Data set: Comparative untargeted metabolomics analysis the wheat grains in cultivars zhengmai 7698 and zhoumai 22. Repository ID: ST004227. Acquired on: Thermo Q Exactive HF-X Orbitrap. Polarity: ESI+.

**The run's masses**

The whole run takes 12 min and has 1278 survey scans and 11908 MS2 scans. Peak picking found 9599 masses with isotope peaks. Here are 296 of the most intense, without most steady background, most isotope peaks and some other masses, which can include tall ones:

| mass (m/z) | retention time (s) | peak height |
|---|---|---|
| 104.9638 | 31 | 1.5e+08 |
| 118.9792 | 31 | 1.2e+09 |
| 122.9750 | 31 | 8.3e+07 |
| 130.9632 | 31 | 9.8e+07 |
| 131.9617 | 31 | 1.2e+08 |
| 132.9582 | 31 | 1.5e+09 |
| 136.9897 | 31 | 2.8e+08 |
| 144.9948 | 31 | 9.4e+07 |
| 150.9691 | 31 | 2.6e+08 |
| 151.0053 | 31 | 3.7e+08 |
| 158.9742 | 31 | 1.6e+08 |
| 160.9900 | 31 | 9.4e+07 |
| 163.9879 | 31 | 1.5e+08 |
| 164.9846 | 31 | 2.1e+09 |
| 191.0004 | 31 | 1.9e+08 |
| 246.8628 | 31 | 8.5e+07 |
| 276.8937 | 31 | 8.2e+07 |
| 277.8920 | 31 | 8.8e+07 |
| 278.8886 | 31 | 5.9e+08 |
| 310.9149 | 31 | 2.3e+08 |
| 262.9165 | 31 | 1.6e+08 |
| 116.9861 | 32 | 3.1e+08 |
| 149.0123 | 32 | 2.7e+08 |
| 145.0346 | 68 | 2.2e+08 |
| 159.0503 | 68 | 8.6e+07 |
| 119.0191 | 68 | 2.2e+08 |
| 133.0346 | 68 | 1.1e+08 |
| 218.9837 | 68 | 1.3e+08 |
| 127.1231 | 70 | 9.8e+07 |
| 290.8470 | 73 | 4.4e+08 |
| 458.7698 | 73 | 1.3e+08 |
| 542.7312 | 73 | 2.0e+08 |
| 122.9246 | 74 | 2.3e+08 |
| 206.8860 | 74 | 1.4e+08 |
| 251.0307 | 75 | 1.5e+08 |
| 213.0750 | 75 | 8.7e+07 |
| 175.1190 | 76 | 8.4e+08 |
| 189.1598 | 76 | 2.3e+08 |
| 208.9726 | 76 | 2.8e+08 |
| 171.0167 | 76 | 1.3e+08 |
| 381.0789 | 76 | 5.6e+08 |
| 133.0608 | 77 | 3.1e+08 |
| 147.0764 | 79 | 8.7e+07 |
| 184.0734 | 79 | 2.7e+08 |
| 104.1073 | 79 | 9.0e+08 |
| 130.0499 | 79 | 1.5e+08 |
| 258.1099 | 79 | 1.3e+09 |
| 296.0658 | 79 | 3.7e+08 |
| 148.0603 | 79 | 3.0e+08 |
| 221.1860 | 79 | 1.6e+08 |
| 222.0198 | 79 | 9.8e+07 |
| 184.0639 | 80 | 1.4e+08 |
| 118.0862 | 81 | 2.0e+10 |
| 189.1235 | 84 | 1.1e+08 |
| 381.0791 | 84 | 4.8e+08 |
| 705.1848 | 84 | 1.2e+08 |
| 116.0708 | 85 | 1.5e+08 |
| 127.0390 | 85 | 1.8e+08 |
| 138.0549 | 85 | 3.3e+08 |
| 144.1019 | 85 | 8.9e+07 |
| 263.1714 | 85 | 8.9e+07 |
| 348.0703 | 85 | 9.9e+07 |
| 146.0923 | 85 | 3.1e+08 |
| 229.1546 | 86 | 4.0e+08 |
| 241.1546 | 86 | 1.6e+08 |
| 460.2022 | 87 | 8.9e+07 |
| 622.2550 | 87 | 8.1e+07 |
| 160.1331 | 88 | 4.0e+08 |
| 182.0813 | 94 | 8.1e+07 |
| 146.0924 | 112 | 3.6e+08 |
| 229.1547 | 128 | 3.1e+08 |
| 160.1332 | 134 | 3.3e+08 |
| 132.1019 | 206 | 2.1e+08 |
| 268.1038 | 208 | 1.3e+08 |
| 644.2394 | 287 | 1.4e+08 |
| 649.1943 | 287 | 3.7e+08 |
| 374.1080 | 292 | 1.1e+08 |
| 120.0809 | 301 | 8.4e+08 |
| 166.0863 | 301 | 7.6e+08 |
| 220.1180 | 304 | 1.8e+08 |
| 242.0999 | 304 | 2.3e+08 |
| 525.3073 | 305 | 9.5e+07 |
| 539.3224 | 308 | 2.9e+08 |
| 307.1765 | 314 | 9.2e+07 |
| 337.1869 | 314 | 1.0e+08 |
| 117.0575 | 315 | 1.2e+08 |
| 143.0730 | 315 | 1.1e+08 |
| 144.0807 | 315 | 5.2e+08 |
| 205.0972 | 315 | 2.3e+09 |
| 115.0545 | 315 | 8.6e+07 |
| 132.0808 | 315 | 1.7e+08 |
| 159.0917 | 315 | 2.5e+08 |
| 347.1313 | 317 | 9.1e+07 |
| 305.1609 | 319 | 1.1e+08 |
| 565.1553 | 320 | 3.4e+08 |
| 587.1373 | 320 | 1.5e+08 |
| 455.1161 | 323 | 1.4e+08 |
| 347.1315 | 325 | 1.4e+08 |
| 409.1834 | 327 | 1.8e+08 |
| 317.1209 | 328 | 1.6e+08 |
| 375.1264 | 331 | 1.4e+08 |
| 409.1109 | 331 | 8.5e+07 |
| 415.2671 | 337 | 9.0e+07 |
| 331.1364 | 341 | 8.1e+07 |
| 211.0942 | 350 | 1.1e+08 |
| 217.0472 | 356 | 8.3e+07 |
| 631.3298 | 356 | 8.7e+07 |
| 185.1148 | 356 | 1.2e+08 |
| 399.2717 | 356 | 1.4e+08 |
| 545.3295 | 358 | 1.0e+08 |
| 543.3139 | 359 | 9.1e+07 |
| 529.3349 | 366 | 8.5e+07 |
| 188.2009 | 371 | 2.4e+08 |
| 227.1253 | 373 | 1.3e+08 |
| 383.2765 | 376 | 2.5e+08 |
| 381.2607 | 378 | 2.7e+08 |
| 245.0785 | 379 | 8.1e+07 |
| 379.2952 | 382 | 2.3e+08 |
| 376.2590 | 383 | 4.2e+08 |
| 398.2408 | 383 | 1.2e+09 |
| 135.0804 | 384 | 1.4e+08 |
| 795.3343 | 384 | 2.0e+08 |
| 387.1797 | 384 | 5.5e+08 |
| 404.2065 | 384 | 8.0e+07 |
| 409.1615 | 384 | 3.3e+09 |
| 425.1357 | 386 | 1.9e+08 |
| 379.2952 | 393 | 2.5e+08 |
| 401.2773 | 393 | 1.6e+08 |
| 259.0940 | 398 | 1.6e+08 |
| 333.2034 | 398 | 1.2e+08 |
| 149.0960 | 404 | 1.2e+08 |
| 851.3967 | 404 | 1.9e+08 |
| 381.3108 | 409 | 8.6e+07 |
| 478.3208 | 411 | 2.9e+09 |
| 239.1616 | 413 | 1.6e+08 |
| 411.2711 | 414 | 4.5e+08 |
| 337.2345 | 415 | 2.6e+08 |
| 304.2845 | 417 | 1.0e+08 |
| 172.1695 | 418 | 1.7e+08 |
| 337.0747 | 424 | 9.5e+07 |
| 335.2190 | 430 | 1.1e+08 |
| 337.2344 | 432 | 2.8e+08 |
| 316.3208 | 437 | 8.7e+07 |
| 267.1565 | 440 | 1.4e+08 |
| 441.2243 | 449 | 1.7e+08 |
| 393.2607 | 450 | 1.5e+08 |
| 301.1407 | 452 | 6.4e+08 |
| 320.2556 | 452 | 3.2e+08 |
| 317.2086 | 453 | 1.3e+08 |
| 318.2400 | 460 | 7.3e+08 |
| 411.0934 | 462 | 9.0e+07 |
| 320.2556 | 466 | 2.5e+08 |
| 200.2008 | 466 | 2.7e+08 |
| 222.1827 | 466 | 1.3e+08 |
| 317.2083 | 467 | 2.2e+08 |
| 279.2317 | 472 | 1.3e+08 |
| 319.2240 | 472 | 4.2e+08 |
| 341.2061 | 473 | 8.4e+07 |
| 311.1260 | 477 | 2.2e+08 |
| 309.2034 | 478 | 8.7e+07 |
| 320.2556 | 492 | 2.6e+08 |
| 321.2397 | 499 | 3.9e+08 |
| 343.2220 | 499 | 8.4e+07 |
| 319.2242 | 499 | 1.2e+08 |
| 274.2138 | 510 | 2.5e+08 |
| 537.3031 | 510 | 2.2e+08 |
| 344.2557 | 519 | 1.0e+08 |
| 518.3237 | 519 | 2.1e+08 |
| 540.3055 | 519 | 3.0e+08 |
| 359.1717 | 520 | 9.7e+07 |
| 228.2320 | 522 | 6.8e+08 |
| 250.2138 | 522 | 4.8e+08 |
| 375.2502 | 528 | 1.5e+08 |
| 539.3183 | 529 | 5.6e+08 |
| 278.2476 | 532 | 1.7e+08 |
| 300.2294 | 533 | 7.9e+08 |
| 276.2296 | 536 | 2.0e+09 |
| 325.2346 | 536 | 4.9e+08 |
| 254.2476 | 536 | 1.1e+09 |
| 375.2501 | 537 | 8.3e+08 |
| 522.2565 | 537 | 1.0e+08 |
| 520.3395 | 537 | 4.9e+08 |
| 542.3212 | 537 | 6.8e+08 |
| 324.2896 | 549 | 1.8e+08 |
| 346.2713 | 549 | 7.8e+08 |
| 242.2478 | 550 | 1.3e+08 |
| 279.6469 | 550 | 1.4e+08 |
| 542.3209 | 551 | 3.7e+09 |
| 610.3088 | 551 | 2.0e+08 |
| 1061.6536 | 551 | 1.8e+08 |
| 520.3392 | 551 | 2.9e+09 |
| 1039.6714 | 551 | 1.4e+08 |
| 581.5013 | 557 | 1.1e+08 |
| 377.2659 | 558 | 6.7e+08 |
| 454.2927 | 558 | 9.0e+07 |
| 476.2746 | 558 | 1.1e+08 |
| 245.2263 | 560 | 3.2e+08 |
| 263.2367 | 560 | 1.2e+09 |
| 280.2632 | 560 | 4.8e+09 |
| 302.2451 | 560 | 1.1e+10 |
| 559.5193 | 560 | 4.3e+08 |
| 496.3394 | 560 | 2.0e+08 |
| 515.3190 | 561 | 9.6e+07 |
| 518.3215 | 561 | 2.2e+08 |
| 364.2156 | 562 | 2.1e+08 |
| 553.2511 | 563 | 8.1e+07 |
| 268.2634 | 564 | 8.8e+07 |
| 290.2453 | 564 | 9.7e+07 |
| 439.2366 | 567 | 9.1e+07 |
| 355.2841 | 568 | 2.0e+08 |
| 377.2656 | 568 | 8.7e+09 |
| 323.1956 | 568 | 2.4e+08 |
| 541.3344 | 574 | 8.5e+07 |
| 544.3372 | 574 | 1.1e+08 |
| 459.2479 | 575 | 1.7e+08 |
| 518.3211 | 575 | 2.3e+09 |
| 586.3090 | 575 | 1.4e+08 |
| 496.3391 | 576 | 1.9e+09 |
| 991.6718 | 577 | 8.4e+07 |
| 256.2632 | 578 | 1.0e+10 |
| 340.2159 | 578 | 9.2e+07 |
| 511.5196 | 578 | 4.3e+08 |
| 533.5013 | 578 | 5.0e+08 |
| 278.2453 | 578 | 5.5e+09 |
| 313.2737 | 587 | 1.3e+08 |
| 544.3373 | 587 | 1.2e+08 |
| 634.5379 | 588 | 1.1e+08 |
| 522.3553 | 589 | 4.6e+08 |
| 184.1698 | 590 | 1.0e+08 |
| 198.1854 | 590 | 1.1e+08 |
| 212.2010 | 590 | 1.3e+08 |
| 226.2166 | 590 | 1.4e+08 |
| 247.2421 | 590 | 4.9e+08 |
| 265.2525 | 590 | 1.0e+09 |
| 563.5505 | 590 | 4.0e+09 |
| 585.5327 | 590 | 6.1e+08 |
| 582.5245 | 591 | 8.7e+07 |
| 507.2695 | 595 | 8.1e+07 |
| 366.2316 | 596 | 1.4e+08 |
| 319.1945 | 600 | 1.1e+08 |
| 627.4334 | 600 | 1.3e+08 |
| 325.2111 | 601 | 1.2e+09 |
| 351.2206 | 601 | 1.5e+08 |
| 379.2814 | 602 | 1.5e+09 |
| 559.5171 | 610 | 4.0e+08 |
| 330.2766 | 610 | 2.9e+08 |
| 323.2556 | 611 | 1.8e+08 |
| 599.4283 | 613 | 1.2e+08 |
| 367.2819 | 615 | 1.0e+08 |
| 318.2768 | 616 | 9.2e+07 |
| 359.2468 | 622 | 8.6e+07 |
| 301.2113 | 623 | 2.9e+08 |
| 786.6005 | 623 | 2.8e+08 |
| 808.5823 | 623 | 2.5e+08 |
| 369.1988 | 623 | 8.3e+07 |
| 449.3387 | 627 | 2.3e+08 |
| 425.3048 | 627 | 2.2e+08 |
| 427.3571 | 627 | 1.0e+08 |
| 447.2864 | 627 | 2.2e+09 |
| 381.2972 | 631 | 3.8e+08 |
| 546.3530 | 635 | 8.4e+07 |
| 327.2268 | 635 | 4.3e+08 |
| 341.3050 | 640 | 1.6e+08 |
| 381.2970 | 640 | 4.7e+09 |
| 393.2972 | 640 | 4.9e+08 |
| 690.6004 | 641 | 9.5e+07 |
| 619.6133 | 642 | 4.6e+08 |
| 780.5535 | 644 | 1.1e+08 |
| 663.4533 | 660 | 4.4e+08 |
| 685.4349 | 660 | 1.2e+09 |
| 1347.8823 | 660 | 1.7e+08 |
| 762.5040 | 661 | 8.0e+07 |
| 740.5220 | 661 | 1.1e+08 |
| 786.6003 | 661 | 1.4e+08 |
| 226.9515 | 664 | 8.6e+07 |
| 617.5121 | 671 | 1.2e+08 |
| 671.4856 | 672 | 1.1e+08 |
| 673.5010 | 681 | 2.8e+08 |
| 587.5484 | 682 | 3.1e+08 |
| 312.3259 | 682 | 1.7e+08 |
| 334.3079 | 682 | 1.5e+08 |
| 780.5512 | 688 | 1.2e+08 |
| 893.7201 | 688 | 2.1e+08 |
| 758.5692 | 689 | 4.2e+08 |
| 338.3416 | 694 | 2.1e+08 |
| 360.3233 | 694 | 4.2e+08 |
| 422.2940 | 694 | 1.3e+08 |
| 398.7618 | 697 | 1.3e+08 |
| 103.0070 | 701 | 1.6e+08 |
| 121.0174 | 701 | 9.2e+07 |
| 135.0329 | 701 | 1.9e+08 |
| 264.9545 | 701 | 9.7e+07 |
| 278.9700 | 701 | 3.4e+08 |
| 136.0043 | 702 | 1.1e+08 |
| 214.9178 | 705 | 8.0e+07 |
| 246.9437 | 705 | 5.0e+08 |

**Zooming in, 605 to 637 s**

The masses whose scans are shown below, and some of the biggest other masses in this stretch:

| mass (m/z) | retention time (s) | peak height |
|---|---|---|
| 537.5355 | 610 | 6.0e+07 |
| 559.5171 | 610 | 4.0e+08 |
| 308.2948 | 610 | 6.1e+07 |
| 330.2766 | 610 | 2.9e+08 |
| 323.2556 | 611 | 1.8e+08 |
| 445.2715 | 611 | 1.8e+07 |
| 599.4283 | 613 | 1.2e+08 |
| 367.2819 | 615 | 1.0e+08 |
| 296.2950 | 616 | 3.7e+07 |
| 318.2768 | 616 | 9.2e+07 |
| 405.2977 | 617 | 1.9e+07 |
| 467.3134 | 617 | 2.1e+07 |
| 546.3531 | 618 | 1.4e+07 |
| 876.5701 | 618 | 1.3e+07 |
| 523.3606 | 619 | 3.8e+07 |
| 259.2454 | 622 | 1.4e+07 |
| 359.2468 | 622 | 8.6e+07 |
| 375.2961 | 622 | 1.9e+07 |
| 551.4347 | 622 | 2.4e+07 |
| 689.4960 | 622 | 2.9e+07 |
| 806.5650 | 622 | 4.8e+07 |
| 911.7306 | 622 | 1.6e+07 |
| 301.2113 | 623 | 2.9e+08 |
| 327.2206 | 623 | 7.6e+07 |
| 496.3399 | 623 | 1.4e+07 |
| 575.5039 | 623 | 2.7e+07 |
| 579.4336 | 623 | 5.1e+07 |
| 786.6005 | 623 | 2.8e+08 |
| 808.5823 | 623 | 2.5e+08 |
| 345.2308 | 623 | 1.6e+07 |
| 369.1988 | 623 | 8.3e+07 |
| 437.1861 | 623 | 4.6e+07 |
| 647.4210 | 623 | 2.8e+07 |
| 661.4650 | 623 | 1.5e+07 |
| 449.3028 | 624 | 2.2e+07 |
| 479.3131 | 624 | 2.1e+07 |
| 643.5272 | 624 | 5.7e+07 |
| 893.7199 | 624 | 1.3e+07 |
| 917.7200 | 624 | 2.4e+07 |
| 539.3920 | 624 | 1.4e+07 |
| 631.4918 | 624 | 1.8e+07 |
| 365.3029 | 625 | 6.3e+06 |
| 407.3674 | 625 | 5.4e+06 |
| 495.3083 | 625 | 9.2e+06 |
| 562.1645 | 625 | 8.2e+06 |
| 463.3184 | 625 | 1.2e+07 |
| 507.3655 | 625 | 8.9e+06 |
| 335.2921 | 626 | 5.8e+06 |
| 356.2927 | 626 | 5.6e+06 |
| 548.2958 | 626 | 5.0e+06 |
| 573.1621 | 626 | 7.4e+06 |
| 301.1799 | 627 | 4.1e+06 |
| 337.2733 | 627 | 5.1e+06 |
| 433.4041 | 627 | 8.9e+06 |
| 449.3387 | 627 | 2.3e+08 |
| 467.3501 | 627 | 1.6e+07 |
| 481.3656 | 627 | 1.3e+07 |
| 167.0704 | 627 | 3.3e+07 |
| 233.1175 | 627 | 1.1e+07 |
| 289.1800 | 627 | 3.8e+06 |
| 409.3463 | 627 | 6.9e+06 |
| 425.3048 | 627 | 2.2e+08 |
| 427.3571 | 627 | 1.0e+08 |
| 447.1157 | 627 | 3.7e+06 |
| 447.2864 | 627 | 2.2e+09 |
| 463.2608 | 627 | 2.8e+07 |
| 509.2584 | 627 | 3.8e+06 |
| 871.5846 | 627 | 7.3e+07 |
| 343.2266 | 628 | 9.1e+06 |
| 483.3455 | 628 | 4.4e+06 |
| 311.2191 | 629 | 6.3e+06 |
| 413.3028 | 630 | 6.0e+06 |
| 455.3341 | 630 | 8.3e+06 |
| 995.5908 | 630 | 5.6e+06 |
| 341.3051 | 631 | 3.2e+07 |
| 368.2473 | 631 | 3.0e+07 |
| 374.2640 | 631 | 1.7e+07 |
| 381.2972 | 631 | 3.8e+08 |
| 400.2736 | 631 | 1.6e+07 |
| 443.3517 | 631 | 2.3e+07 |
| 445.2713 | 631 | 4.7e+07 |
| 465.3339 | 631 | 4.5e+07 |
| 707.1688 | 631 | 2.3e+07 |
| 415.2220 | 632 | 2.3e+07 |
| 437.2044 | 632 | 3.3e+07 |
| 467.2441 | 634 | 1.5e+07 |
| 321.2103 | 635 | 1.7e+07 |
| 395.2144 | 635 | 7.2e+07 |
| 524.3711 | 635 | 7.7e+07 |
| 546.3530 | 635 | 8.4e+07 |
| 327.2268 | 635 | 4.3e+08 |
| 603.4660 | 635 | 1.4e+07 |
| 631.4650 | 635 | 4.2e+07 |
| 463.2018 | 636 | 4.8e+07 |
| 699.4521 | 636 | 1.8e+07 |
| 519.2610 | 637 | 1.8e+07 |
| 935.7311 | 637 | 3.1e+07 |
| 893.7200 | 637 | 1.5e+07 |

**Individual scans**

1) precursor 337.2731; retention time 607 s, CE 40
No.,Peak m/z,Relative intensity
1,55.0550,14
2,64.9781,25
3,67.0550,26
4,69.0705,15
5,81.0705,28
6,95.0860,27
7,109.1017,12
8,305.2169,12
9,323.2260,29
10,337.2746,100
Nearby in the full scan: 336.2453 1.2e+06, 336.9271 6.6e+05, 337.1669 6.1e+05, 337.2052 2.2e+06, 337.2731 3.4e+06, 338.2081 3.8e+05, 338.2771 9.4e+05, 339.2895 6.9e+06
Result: Best ion formula, uncertain: C21H37O3+. The spectrum may be mixed.
Annotated peaks: 55.0550 = C4H7+; 67.0550 = C5H7+; 69.0705 = C5H9+; 81.0705 = C6H9+; 95.0860 = C7H11+; 109.1017 = C8H13+; 337.2746 = precursor

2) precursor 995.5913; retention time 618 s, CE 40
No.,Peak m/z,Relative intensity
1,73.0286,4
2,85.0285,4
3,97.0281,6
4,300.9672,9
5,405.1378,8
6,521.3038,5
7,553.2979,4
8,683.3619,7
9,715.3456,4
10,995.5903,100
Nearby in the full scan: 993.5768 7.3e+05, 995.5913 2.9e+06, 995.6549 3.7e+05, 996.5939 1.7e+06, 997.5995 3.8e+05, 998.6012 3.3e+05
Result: Fragments with one fitting formula: 85.0285 C4H5O2+, 73.0286 C3H5O2+.

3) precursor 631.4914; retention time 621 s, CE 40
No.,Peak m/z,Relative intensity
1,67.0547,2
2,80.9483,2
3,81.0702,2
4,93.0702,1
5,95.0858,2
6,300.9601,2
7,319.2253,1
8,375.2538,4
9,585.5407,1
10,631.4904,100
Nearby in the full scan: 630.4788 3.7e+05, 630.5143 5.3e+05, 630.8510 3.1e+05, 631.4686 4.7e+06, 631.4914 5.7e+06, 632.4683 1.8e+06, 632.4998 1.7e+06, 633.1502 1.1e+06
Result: Ion formula C37H68NaO6+; adduct and structure open. Class: Glycerolipids. This scan alone may not settle the call.
Annotated peaks: 67.0547 = C5H7+; 81.0702 = C6H9+; 93.0702 = C7H9+; 95.0858 = C7H11+; 319.2253 = C18H32NaO3+; 631.4904 = precursor

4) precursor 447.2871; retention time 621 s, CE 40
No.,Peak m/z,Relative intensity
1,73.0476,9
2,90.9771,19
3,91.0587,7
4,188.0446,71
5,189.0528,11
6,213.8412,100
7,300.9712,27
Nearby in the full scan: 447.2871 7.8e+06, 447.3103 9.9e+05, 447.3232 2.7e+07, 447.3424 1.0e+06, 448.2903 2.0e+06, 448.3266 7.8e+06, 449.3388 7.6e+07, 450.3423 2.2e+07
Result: Best ion formula, uncertain: C28H40NaO3+. This scan alone may not settle the call. The spectrum may be mixed.

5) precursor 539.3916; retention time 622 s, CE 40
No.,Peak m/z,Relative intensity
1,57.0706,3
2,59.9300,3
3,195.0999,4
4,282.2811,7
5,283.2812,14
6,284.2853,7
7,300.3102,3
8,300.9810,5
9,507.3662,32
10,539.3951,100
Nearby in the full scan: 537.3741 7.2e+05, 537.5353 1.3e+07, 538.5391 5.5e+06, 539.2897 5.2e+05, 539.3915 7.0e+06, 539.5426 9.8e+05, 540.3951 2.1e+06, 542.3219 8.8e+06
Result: Ion C29H56NaO7+, likely [M+Na]+ of C29H56O7; structure open. Class: Glycerolipids.
Annotated peaks: 57.0706 = C4H9+; 195.0999 = C9H16NaO3+; 507.3662 = C28H52NaO6+; 539.3951 = precursor

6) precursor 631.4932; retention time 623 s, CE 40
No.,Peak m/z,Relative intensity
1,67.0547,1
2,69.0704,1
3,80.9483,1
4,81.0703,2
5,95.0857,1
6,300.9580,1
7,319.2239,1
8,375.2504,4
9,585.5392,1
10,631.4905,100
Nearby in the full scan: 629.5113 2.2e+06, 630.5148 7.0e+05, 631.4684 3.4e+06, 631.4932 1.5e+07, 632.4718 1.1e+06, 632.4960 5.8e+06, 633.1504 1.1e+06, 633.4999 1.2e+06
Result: Best ion formula, uncertain: C37H68NaO6+.
Annotated peaks: 67.0547 = C5H7+; 69.0704 = C5H9+; 81.0703 = C6H9+; 95.0857 = C7H11+; 375.2504 = C21H36NaO4+; 631.4905 = precursor

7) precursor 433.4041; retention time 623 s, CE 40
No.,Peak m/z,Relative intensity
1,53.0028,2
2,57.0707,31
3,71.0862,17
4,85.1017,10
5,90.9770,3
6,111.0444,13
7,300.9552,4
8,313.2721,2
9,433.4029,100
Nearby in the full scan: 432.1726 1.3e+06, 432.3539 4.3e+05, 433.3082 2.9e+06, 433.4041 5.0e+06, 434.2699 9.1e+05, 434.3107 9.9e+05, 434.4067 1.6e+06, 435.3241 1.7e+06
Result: Ion C29H53O2+, likely [M+H]+ of C29H52O2; structure open.
Annotated peaks: 53.0028 = C3HO+; 57.0707 = C4H9+; 71.0862 = C5H11+; 85.1017 = C6H13+; 111.0444 = C6H7O2+; 433.4029 = precursor

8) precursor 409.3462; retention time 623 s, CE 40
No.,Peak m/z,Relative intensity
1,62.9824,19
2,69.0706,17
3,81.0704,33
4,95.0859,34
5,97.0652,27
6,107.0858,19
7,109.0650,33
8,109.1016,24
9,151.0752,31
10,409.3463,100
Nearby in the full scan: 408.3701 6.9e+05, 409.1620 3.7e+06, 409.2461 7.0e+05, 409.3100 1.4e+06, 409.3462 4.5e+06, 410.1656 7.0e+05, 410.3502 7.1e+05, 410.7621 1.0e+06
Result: Ion formula C29H45O+; adduct and structure open. This ion alone may not settle the call.
Annotated peaks: 69.0706 = C5H9+; 81.0704 = C6H9+; 95.0859 = C7H11+; 97.0652 = C6H9O+; 107.0858 = C8H11+; 109.0650 = C7H9O+; 109.1016 = C8H13+; 409.3463 = precursor

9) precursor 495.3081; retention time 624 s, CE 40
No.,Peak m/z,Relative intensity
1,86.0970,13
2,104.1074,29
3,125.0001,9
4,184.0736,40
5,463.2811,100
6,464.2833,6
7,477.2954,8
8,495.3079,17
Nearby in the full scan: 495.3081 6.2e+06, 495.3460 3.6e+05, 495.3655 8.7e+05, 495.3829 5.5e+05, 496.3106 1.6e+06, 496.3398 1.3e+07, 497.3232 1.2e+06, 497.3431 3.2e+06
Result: Fragments with one fitting formula: 104.1074 C5H14NO+, 86.0970 C5H12N+. Candidate ion formulas, none certain: C26H43N2O7+, score 0.13.

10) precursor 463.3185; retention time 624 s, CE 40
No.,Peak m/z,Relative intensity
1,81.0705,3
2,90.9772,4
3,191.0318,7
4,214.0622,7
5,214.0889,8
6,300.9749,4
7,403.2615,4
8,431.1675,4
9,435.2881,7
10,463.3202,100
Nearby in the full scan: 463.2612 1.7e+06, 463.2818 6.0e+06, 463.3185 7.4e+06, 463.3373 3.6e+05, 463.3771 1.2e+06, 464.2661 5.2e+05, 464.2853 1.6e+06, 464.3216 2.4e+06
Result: Best ion formula, uncertain: C29H44NaO3+. This ion alone may not settle the call. The spectrum may be mixed.

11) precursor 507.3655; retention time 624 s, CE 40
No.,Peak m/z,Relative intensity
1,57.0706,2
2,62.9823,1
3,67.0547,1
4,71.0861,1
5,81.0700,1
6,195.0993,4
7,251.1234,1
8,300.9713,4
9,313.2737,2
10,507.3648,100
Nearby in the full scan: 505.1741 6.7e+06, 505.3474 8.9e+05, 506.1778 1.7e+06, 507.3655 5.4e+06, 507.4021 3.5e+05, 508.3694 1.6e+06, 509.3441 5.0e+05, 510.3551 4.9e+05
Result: Elutes with scan 5, whose fragments include this mass, so it may be a piece broken off in the ion source. Without that clue: Ion formula C28H52NaO6+; adduct and structure open. Class: Glycerolipids. This scan alone may not settle the call.
Annotated peaks: 57.0706 = C4H9+; 67.0547 = C5H7+; 71.0861 = C5H11+; 81.0700 = C6H9+; 195.0993 = C9H16NaO3+; 313.2737 = C19H37O3+; 507.3648 = precursor

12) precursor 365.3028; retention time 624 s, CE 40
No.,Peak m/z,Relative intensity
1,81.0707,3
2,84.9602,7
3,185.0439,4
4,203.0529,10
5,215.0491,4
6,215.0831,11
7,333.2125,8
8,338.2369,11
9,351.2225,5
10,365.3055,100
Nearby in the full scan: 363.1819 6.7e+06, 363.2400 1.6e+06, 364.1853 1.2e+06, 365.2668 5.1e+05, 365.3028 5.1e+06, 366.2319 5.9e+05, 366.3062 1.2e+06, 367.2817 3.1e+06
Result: Fragments with one fitting formula: 81.0707 C6H9+.

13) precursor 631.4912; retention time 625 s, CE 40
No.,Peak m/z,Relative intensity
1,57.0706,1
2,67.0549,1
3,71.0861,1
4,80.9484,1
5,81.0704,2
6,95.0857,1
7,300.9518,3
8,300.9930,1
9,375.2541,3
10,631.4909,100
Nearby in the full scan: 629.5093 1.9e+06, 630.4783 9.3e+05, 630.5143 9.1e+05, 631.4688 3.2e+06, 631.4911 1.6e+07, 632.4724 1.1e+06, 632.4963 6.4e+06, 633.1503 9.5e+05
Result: Ion formula C37H68NaO6+; adduct and structure open. This scan alone may not settle the call.

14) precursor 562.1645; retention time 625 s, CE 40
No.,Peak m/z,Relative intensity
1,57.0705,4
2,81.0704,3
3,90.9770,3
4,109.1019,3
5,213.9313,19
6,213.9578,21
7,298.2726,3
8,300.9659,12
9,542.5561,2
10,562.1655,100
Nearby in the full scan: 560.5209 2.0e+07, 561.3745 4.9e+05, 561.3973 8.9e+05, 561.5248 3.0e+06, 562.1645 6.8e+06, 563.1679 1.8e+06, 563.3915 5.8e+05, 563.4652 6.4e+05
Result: Fragments with one fitting formula: 109.1019 C8H13+, 81.0704 C6H9+, 57.0705 C4H9+.

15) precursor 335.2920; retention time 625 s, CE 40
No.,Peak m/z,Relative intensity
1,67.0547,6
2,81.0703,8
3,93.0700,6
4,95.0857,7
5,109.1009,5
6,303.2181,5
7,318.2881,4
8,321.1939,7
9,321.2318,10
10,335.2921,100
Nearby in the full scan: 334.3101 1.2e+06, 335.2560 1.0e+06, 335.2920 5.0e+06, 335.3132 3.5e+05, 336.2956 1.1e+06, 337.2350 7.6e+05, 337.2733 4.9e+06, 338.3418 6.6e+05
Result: Fragments with one fitting formula: 95.0857 C7H11+, 93.0700 C7H9+, 81.0703 C6H9+, 67.0547 C5H7+.

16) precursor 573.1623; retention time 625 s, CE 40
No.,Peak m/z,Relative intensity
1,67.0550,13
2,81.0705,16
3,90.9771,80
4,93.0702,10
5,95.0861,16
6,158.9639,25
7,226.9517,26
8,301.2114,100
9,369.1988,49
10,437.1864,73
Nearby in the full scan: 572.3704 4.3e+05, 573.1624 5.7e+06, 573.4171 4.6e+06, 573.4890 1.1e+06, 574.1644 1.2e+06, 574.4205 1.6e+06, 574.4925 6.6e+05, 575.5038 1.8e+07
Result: Fragments with one fitting formula: 95.0861 C7H11+, 93.0702 C7H9+, 81.0705 C6H9+, 67.0550 C5H7+. The spectrum may be mixed.

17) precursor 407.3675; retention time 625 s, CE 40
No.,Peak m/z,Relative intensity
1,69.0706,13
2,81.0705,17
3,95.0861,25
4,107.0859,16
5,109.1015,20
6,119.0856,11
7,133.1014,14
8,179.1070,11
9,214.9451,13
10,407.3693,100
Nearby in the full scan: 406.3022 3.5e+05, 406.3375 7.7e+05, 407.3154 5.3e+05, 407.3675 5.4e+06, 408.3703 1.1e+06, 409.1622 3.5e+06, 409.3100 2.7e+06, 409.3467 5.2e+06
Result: Ion formula C30H47+; adduct and structure open.
Annotated peaks: 69.0706 = C5H9+; 81.0705 = C6H9+; 95.0861 = C7H11+; 107.0859 = C8H11+; 109.1015 = C8H13+; 119.0856 = C9H11+; 133.1014 = C10H13+; 407.3693 = precursor

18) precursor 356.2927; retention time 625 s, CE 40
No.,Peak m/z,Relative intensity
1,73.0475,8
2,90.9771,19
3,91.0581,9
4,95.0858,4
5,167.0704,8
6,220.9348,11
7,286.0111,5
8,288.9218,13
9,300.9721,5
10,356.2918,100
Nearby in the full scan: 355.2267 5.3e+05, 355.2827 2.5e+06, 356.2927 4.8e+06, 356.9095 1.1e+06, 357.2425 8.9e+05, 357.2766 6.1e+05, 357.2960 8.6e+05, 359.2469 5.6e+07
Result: Ion formula C22H39NNaO+; adduct and structure open. This ion alone may not settle the call.

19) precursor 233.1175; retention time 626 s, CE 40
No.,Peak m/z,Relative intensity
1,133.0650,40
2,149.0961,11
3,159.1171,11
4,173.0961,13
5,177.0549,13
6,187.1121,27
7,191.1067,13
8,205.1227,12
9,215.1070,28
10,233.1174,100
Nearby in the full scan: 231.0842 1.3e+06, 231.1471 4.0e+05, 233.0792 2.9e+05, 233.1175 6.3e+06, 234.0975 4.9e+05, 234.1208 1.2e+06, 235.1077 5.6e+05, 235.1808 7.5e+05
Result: Ion formula C14H17O3+; adduct and structure open.
Annotated peaks: 133.0650 = C9H9O+; 149.0961 = C10H13O+; 159.1171 = C12H15+; 173.0961 = C12H13O+; 177.0549 = C10H9O3+; 187.1121 = C13H15O+; 191.1067 = C12H15O2+; 205.1227 = C13H17O2+; 215.1070 = C14H15O2+; 233.1174 = precursor

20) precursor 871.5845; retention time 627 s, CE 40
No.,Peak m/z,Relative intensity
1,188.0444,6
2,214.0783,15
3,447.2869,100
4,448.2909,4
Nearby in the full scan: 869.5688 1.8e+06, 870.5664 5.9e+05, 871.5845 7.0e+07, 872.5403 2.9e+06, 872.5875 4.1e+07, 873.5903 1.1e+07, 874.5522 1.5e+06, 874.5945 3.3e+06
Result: Elutes with scan 4, and the two masses fit one molecule, C28H40O3, as [M+Na]+ there and [2M+Na]+ here. So this ion is probably C56H80NaO6+.
Annotated peaks: 214.0783 = C17H10+•; 447.2869 = C28H40NaO3+

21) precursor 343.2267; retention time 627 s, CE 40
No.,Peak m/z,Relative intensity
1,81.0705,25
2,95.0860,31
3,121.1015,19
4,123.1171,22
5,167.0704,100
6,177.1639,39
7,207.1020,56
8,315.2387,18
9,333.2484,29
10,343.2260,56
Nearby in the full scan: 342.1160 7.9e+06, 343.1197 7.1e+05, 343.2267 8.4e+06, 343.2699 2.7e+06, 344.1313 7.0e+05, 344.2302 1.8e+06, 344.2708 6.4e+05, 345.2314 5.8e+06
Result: Ion formula C22H31O3+; adduct and structure open.
Annotated peaks: 81.0705 = C6H9+; 95.0860 = C7H11+; 121.1015 = C9H13+; 123.1171 = C9H15+; 167.0704 = C9H11O3+; 177.1639 = C13H21+; 207.1020 = C12H15O3+; 343.2260 = precursor

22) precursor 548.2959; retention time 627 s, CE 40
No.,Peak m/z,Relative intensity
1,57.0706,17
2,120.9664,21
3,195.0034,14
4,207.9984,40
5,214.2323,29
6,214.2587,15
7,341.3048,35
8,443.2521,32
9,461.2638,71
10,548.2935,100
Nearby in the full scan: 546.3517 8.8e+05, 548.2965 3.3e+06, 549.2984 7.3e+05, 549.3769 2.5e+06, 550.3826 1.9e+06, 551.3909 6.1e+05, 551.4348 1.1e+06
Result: Unknown.

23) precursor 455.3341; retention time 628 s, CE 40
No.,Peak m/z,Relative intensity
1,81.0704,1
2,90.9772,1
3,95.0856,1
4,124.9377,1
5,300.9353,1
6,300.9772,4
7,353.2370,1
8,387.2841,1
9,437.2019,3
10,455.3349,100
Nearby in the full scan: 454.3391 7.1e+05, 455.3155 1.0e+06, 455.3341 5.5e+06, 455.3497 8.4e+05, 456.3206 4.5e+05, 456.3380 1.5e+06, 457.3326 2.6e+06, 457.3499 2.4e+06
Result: Fragments with one fitting formula: 95.0856 C7H11+, 81.0704 C6H9+.

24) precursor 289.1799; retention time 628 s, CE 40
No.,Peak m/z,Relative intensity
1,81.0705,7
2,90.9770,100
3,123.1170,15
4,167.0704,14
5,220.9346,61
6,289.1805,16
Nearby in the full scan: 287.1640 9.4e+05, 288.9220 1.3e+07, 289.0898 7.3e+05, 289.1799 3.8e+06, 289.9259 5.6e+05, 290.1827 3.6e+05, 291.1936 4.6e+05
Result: Best ion formula, uncertain: C18H25O3+. The call may need more than this one scan. Some main peaks are unassigned, so the spectrum may be mixed. The spectrum may be mixed.

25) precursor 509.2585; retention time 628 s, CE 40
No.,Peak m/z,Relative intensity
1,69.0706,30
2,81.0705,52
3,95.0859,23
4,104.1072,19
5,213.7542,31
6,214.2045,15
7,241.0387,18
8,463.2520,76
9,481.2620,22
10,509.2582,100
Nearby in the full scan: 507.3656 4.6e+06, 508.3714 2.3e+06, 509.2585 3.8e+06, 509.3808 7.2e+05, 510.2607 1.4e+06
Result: Fragments with one fitting formula: 104.1072 C5H14NO+, 95.0859 C7H11+, 81.0705 C6H9+, 69.0706 C5H9+.

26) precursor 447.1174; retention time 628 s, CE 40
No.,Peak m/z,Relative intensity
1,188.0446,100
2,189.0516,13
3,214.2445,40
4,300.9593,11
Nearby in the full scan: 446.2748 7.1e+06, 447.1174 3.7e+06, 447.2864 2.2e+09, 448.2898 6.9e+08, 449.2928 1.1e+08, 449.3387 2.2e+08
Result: Best ion formula, uncertain: C22H25KNaO6+. This ion alone may not settle the call. The spectrum may be mixed.

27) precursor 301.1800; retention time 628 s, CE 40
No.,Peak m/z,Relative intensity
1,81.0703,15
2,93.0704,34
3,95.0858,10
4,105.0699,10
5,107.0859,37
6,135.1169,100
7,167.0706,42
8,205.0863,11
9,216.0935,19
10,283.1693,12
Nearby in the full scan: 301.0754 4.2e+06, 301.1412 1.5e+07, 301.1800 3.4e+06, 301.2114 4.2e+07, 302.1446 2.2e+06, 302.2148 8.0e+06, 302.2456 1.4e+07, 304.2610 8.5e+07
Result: Ion formula C19H25O3+; adduct and structure open.
Annotated peaks: 81.0703 = C6H9+; 93.0704 = C7H9+; 95.0858 = C7H11+; 105.0699 = C8H9+; 107.0859 = C8H11+; 135.1169 = C10H15+; 167.0706 = C9H11O3+; 205.0863 = C12H13O3+; 283.1693 = C19H23O2+

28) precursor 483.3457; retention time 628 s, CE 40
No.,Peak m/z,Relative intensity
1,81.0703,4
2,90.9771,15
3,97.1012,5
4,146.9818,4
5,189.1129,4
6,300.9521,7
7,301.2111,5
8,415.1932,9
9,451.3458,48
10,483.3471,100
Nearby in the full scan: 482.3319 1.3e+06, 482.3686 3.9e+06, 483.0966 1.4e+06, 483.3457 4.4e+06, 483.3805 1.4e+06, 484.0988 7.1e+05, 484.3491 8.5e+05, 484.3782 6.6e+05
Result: Fragments with one fitting formula: 97.1012 C7H13+, 81.0703 C6H9+.

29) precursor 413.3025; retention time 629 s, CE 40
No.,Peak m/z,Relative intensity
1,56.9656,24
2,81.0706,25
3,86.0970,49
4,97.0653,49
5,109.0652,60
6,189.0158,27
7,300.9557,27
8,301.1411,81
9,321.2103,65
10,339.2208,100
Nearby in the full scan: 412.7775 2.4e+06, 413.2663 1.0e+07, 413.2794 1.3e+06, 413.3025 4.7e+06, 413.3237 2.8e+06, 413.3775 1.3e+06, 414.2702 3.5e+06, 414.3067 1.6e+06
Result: Fragments with one fitting formula: 109.0652 C7H9O+, 97.0653 C6H9O+, 86.0970 C5H12N+, 81.0706 C6H9+. The spectrum may be mixed.

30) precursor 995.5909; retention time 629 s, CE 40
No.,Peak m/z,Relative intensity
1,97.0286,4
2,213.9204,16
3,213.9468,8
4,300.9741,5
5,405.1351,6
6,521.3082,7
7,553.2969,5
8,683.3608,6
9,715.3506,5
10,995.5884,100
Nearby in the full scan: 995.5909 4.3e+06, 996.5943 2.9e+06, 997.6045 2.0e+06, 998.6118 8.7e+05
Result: Fragments with one fitting formula: 97.0286 C5H5O2+.

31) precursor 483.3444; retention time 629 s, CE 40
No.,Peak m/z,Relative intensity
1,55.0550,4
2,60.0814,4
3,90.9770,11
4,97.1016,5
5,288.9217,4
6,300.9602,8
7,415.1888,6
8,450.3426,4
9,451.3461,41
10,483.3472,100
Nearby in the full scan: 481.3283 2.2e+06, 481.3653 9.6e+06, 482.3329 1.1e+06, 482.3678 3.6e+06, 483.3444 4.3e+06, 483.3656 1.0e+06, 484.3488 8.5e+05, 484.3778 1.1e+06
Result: Fragments with one fitting formula: 97.1016 C7H13+, 60.0814 C3H10N+, 55.0550 C4H7+.

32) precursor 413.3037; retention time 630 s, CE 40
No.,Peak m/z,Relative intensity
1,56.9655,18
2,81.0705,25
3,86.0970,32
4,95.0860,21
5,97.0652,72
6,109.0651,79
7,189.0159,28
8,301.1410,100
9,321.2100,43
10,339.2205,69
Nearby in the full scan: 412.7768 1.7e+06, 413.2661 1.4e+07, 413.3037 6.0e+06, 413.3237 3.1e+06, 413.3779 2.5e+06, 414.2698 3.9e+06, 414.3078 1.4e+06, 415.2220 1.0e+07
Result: Fragments with one fitting formula: 109.0651 C7H9O+, 97.0652 C6H9O+, 95.0860 C7H11+, 86.0970 C5H12N+, 81.0705 C6H9+. The spectrum may be mixed.

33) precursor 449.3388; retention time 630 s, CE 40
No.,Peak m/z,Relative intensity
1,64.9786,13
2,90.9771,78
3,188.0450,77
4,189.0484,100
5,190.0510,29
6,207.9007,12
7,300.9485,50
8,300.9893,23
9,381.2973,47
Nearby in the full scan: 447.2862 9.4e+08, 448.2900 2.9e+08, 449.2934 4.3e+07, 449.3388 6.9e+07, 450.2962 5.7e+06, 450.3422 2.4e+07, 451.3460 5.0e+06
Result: Ion formula C29H46NaO2+; adduct and structure open. This ion alone may not settle the call.

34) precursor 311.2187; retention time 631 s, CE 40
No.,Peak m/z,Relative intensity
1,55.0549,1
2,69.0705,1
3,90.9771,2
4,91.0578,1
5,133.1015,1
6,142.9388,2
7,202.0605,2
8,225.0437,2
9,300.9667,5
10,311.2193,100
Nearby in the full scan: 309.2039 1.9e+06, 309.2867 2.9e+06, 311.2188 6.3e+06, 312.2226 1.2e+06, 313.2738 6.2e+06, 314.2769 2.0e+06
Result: Best ion formula, uncertain: C16H32NaO4+. This scan alone may not settle the call.

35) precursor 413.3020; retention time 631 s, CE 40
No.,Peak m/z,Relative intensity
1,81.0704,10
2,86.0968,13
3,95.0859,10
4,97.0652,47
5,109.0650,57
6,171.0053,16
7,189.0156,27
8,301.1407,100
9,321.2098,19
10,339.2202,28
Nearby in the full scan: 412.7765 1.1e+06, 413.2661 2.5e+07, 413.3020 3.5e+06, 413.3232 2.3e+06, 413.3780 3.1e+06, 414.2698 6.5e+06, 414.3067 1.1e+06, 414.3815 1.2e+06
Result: Fragments with one fitting formula: 109.0650 C7H9O+, 97.0652 C6H9O+, 95.0859 C7H11+, 86.0968 C5H12N+, 81.0704 C6H9+. The spectrum may be mixed.

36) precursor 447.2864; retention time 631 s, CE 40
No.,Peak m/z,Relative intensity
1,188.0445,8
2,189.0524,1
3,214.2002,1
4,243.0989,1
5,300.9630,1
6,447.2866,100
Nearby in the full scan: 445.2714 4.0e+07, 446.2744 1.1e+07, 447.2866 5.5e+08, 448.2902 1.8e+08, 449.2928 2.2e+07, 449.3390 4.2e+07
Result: Ion C28H40NaO3+, likely [M+Na]+ of C28H40O3; structure open. Class: Prenol lipids. This ion alone may not settle the call.
Annotated peaks: 188.0445 = C9H9NaO3+•; 189.0524 = C9H10NaO3+; 447.2866 = precursor

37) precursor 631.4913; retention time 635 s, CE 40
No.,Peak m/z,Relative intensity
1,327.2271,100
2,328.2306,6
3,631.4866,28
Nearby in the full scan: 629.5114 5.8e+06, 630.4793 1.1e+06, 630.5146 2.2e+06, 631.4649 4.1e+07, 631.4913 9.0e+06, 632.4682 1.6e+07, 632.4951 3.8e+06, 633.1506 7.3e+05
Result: Ion formula C37H68NaO6+; adduct and structure open. This scan alone may not settle the call. The spectrum may be mixed.

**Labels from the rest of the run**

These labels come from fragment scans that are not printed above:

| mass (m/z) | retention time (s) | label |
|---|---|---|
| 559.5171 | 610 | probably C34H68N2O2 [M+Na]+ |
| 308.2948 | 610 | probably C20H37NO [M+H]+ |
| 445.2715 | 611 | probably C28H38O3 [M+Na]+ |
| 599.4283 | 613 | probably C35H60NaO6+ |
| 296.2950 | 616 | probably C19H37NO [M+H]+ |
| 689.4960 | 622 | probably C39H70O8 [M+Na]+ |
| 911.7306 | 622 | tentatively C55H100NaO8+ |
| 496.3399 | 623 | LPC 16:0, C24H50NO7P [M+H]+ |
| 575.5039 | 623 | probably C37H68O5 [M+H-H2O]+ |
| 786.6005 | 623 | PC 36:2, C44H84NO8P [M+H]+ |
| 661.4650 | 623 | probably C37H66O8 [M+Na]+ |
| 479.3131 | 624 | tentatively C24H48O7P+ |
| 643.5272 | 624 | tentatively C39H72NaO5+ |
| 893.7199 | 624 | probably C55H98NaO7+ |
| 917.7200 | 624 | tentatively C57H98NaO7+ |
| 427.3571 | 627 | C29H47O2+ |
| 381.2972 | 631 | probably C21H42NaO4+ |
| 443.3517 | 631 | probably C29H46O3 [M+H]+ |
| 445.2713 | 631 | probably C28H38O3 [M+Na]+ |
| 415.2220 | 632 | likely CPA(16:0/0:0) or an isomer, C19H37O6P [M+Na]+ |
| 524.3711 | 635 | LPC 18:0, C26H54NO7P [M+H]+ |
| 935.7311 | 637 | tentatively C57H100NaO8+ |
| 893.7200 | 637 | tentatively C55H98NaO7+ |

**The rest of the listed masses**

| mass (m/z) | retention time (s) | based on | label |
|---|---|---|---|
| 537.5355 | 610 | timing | probably [M+H]+ of the molecule that gives 559.5171 (C34H68N2O2) |
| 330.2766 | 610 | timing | probably [M+Na]+ of the molecule that gives 308.2948 (C20H37NO) |
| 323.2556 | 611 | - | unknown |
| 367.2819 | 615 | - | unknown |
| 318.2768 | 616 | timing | probably [M+Na]+ of the molecule that gives 296.2950 (C19H37NO) |
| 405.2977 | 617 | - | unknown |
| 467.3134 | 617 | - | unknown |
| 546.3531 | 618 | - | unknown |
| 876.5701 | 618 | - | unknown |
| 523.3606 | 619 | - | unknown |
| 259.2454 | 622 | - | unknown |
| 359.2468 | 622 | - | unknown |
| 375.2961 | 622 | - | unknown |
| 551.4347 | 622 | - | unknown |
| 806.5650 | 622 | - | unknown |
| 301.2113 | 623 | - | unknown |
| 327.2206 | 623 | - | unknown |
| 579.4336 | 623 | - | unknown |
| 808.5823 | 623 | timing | probably [M+Na]+ of the molecule that gives 786.6005 (PC 36:2) |
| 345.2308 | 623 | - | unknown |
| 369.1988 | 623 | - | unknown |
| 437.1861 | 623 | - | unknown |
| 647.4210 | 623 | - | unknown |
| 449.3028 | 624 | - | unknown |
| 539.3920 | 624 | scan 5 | probably C29H56O7 [M+Na]+ |
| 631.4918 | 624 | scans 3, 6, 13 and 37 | probably C37H68NaO6+ |
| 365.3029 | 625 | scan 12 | unknown |
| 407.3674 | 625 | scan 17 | C30H47+ |
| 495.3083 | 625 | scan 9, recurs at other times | unknown (perhaps background, or a peak's tail) |
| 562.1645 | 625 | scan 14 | unknown |
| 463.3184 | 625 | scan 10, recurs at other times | tentatively C29H44NaO3+ (the spectrum may be mixed) (perhaps background, or a peak's tail) |
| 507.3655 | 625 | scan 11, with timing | C28H52NaO6+, probably an in-source fragment of the molecule that gives 539.3920 (C29H56O7) |
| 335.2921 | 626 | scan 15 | unknown |
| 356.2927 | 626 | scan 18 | probably C22H39NNaO+ |
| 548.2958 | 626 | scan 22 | unknown |
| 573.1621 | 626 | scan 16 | unknown |
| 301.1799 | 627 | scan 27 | C19H25O3+ |
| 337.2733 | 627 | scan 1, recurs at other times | tentatively C21H37O3+ (the spectrum may be mixed) (perhaps background, or a peak's tail) |
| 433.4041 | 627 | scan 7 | probably C29H52O2 [M+H]+ |
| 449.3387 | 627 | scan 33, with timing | probably [M+Na]+ of the molecule that gives 427.3571 (C29H46O2) |
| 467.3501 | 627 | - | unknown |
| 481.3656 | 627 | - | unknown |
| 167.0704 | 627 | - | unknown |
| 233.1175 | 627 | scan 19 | C14H17O3+ |
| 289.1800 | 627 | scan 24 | tentatively C18H25O3+ (the spectrum may be mixed) |
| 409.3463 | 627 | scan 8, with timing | probably [M+H-H2O]+ of the molecule that gives 427.3571 (C29H46O2) |
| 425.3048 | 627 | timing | probably [M+H]+ of the molecule that gives 447.2864 (C28H40O3) |
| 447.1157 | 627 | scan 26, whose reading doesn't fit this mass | unknown |
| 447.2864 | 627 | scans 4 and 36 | probably C28H40O3 [M+Na]+ |
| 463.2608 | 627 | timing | probably [M+K]+ of the molecule that gives 447.2864 (C28H40O3) |
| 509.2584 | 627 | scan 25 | unknown |
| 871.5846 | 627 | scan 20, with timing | probably [2M+Na]+ of the molecule that gives 447.2864 (C28H40O3) |
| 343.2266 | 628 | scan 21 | C22H31O3+ |
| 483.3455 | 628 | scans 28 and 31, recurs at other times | unknown (perhaps background, or a peak's tail) |
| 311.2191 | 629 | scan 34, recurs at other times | tentatively C16H32NaO4+ (perhaps background, or a peak's tail) |
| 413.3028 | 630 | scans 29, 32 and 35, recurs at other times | unknown (perhaps background, or a peak's tail) |
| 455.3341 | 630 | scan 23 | unknown |
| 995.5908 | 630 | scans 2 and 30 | unknown |
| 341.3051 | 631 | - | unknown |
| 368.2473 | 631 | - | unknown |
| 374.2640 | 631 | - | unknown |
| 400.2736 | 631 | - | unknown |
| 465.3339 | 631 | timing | probably [M+Na]+ of the molecule that gives 443.3517 (C29H46O3) |
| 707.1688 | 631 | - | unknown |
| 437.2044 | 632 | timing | probably [M+2Na-H]+ of the molecule that gives 415.2220 (likely CPA(16:0/0:0) or an isomer) |
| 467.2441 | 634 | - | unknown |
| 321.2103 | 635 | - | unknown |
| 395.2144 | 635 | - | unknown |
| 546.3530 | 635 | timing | probably [M+Na]+ of the molecule that gives 524.3711 (LPC 18:0) |
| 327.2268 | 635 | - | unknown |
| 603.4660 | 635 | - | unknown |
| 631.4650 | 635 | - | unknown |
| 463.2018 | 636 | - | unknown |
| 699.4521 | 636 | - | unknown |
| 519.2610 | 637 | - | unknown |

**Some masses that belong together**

- At 610 s, 2 masses probably come from one molecule, C34H68N2O2: 559.5171 [M+Na]+ and 537.5355 [M+H]+.
- At 610 s, 2 masses probably come from one molecule, C20H37NO: 308.2948 [M+H]+ and 330.2766 [M+Na]+.
- At 616 s, 2 masses probably come from one molecule, C19H37NO: 296.2950 [M+H]+ and 318.2768 [M+Na]+.
- At 623 s, 2 masses probably come from one molecule, PC 36:2 (C44H84NO8P): 786.6005 [M+H]+ and 808.5823 [M+Na]+.
- At 624 s, 2 masses probably come from one molecule, C29H56O7: 539.3920 [M+Na]+ and 507.3655 fragment.
- At 627 s, 4 masses probably come from one molecule, C28H40O3: 447.2864 [M+Na]+, 425.3048 [M+H]+, 463.2608 [M+K]+ and 871.5846 [2M+Na]+.
- At 627 s, 3 masses probably come from one molecule, C29H46O2: 427.3571 [M+H]+, 449.3387 [M+Na]+ and 409.3463 [M+H-H2O]+.
- At 631 s, 2 masses probably come from one molecule, C29H46O3: 443.3517 [M+H]+ and 465.3339 [M+Na]+.
- At 632 s, 2 masses probably come from one molecule, likely CPA(16:0/0:0) or an isomer (C19H37O6P): 415.2220 [M+Na]+ and 437.2044 [M+2Na-H]+.
- At 635 s, 2 masses probably come from one molecule, LPC 18:0 (C26H54NO7P): 524.3711 [M+H]+ and 546.3530 [M+Na]+.